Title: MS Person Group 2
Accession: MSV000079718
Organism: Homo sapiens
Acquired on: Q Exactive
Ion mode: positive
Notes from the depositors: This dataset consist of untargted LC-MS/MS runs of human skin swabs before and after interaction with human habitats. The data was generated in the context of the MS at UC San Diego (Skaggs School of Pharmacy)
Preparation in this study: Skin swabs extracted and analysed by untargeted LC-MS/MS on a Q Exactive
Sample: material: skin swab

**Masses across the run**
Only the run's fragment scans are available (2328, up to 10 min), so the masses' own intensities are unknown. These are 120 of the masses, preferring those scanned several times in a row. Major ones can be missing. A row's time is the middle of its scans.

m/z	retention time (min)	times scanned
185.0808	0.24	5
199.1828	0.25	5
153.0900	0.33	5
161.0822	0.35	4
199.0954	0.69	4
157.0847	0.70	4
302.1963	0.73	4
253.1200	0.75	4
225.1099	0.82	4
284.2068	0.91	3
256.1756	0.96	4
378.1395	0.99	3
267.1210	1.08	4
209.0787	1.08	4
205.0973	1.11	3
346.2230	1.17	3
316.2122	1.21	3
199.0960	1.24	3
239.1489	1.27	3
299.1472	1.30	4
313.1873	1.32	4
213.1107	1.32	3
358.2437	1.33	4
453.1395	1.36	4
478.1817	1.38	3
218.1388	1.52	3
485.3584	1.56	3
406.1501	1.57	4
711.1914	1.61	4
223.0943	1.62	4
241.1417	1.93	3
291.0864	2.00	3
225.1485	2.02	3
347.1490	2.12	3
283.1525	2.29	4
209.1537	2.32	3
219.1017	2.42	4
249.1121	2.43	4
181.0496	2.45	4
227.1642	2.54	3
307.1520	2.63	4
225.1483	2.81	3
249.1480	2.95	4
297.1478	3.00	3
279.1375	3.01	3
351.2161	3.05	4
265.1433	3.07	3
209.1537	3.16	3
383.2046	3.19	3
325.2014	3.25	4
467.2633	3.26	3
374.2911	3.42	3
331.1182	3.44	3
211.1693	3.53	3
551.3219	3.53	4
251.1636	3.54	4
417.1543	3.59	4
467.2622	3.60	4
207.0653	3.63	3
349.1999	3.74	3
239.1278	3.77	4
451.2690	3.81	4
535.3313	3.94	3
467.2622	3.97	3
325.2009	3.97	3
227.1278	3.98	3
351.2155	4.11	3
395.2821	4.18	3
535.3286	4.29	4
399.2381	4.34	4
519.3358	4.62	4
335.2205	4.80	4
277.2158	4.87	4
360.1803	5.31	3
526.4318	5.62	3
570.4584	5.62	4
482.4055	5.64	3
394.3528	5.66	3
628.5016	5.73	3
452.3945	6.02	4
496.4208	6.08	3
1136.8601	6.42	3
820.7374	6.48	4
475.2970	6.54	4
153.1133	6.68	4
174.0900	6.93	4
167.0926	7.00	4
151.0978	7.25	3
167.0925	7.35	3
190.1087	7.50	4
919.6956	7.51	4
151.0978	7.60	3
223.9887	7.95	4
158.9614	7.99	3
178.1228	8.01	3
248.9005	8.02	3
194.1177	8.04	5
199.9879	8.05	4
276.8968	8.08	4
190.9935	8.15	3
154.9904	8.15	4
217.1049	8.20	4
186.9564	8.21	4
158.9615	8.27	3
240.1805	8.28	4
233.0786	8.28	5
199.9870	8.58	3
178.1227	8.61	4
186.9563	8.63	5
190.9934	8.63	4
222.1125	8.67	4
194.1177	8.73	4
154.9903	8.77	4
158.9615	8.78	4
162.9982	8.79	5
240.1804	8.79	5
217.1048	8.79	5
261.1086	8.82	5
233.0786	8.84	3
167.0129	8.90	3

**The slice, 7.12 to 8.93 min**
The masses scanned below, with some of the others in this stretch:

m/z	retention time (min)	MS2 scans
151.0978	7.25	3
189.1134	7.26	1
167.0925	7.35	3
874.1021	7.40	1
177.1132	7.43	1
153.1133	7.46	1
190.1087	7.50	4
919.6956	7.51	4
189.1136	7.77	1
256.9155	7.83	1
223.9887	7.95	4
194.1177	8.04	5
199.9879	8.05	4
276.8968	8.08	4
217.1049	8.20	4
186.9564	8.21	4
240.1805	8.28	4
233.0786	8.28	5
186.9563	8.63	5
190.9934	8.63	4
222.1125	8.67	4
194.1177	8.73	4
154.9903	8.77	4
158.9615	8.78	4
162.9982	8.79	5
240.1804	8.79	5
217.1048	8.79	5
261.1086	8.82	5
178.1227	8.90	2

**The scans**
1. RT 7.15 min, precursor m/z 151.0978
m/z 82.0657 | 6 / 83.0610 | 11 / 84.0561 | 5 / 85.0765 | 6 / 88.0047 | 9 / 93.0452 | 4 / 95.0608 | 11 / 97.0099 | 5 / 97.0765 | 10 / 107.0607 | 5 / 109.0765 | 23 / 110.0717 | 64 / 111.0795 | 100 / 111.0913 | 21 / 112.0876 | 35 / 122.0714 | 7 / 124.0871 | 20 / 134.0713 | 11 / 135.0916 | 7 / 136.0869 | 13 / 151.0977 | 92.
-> The ion is C7H11N4+. (p = 0.99).
Peak formulas, by exact mass:
  82.0657 C5H8N+ (C2H3N3 lost)
  83.0610 C4H7N2+ (C3H4N2 lost)
  84.0561 C3H6N3+ (C4H5N lost)
  85.0765 C4H9N2+ (C3H2N2 lost)
  93.0452 C5H5N2+ (C2H6N2 lost)
  95.0608 C5H7N2+ (C2H4N2 lost)
  97.0765 C5H9N2+ (C2H2N2 lost)
  107.0607 C6H7N2+ (CH4N2 lost)
  109.0765 C6H9N2+ (CH2N2 lost)
  110.0717 C5H8N3+ (C2H3N lost)
  111.0913 C6H11N2+ (CN2 lost)
  112.0876 C5H10N3+ (C2HN lost)
  122.0714 C6H8N3+ (CH3N lost)
  124.0871 C6H10N3+ (HCN lost)
  134.0713 C7H8N3+ (NH3 lost)
  151.0977 C7H11N4+ precursor

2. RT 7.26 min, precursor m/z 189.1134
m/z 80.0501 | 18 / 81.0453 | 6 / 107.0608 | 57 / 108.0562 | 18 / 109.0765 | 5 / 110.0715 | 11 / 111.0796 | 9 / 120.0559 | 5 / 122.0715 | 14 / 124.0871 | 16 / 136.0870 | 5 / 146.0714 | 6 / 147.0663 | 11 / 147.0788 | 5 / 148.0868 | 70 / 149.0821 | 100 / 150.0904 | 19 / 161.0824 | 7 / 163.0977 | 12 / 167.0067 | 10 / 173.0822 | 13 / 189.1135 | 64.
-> Tentative composition C10H13N4+. (p = 0.88).
Peak formulas, by exact mass:
  80.0501 C5H6N+
  81.0453 C4H5N2+
  107.0608 C6H7N2+ (C4H6N2 lost)
  108.0562 C5H6N3+ (C5H7N lost)
  109.0765 C6H9N2+ (C4H4N2 lost)
  110.0715 C5H8N3+ (C5H5N lost)
  120.0559 C6H6N3+ (C4H7N lost)
  122.0715 C6H8N3+ (C4H5N lost)
  124.0871 C6H10N3+ (C4H3N lost)
  136.0870 C7H10N3+ (C3H3N lost)
  146.0714 C8H8N3+ (C2H5N lost)
  147.0663 C7H7N4+ (C3H6 lost)
  148.0868 C8H10N3+ (C2H3N lost)
  149.0821 C7H9N4+ (C3H4 lost)
  150.0904 C7H10N4+•
  161.0824 C8H9N4+ (C2H4 lost)
  163.0977 C8H11N4+ (C2H2 lost)
  173.0822 C9H9N4+ (CH4 lost)
  189.1135 C10H13N4+ precursor

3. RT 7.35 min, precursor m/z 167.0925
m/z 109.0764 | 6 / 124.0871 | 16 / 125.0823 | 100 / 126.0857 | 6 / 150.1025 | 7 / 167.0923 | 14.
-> Likely formula C7H10N4O ([M+H]+, ion C7H11N4O+). (p = 0.95).
Ranked candidates for C7H10N4O [M+H]+:
  CC(=O)Nc1nc(C)nc(C)n1 (in silico) (6%)
  CC(=O)Nc1nnc(C)c(C)n1 (in silico) (5%)
  N-[6-(methylamino)pyrimidin-4-yl]acetamide, CNc1cc(NC(C)=O)ncn1 (4%)
  other (85%)
Peak formulas, by exact mass:
  109.0764 C6H9N2+ (CH2N2O lost)
  124.0871 C6H10N3+ (HNCO lost)
  125.0823 C5H9N4+ (C2H2O lost)
  167.0923 C7H11N4O+ precursor

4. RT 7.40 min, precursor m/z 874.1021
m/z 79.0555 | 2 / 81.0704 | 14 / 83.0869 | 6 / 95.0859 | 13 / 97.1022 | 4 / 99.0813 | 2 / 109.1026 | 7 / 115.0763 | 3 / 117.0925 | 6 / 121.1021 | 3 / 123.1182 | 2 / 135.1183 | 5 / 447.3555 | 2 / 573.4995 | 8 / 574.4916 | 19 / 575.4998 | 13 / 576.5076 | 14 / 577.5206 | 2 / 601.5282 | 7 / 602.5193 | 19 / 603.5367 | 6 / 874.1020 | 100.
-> Small ions: 95.0859 C7H11+, 81.0704 C6H9+. No formula scored well. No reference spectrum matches.

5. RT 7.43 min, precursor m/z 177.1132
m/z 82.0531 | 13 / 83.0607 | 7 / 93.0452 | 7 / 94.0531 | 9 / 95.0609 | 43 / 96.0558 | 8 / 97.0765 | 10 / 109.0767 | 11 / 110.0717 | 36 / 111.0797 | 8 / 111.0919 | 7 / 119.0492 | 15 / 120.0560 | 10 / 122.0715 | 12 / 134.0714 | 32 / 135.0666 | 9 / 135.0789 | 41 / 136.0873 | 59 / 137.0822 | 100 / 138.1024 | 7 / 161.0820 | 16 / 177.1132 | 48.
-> The ion is C9H13N4+. (p = 0.99).
Peak formulas, by exact mass:
  83.0607 C4H7N2+ (C5H6N2 lost)
  93.0452 C5H5N2+ (C4H8N2 lost)
  95.0609 C5H7N2+ (C4H6N2 lost)
  96.0558 C4H6N3+ (C5H7N lost)
  97.0765 C5H9N2+ (C4H4N2 lost)
  109.0767 C6H9N2+ (C3H4N2 lost)
  110.0717 C5H8N3+ (C4H5N lost)
  111.0919 C6H11N2+ (C3H2N2 lost)
  120.0560 C6H6N3+ (C3H7N lost)
  122.0715 C6H8N3+ (C3H5N lost)
  134.0714 C7H8N3+ (C2H5N lost)
  136.0873 C7H10N3+ (C2H3N lost)
  137.0822 C6H9N4+ (C3H4 lost)
  138.1024 C7H12N3+ (C2HN lost)
  161.0820 C8H9N4+ (CH4 lost)
  177.1132 C9H13N4+ precursor

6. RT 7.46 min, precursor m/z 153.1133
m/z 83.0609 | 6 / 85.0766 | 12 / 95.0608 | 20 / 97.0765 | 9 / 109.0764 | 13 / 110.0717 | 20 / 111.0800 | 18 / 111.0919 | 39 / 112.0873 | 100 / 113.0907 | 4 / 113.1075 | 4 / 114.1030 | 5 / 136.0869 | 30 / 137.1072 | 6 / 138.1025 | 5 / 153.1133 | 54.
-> The ion is C7H13N4+. (p = 1.00).
Peak formulas, by exact mass:
  83.0609 C4H7N2+ (C3H6N2 lost)
  85.0766 C4H9N2+ (C3H4N2 lost)
  95.0608 C5H7N2+ (C2H6N2 lost)
  97.0765 C5H9N2+ (C2H4N2 lost)
  109.0764 C6H9N2+ (CH4N2 lost)
  110.0717 C5H8N3+ (C2H5N lost)
  111.0919 C6H11N2+ (CH2N2 lost)
  112.0873 C5H10N3+ (C2H3N lost)
  113.1075 C6H13N2+ (CN2 lost)
  114.1030 C5H12N3+ (C2HN lost)
  136.0869 C7H10N3+ (NH3 lost)
  153.1133 C7H13N4+ precursor

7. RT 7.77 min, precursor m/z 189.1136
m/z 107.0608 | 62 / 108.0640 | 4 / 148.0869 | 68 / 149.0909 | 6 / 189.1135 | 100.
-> The ion is C10H13N4+. (p = 0.99).
Peak formulas, by exact mass:
  107.0608 C6H7N2+ (C4H6N2 lost)
  148.0869 C8H10N3+ (C2H3N lost)
  189.1135 C10H13N4+ precursor

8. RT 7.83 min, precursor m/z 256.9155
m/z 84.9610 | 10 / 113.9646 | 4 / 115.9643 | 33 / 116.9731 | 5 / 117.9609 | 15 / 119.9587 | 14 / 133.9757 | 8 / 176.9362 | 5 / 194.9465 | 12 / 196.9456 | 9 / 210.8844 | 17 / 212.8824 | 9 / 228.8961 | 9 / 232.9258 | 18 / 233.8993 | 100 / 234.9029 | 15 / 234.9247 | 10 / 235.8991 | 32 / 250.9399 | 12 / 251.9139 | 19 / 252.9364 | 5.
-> Reads as inorganic or metal-containing ion. (p = 0.80)

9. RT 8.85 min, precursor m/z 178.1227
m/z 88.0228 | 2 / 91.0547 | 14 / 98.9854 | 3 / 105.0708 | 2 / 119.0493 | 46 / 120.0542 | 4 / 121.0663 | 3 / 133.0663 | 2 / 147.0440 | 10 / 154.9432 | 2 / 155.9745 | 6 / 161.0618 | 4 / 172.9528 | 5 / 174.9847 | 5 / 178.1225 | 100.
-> The ion is C11H16NO+. (p = 1.00).
Peak formulas, by exact mass:
  91.0547 C7H7+ (C4H9NO lost)
  105.0708 C8H9+ (C3H7NO lost)
  119.0493 C8H7O+ (C3H9N lost)
  178.1225 C11H16NO+ precursor

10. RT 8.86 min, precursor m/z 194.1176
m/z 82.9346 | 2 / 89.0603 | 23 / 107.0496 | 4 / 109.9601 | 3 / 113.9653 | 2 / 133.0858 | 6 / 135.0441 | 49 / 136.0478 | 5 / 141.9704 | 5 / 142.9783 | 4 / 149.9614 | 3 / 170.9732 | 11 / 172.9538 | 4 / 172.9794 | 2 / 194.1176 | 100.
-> The ion is C11H16NO2+. (p = 0.99).
Peak formulas, by exact mass:
  107.0496 C7H7O+ (C4H9NO lost)
  135.0441 C8H7O2+ (C3H9N lost)
  194.1176 C11H16NO2+ precursor

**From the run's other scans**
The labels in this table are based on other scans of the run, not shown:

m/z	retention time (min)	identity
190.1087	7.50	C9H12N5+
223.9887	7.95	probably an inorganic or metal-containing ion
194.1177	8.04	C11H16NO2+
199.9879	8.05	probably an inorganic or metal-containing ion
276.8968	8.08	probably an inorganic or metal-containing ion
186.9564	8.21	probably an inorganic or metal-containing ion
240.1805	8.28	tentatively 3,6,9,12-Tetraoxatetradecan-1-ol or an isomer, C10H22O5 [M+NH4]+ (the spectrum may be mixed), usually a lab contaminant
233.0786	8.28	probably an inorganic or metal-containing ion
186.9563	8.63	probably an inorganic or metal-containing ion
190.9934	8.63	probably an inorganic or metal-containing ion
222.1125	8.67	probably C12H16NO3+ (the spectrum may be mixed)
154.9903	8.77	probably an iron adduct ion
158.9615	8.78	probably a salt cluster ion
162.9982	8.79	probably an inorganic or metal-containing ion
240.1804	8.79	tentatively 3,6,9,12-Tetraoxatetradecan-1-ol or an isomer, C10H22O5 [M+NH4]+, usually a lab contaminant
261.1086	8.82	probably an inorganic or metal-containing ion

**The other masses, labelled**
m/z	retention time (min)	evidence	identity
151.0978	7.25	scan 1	C7H11N4+
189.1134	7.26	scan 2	tentatively C10H13N4+
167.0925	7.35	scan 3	probably C7H10N4O [M+H]+
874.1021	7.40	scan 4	not assigned
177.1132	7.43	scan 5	C9H13N4+
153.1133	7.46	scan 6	C7H13N4+
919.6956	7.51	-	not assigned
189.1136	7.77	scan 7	C10H13N4+
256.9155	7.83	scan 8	probably an inorganic or metal-containing ion
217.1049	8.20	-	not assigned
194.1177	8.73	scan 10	C11H16NO2+
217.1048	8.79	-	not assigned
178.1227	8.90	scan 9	C11H16NO+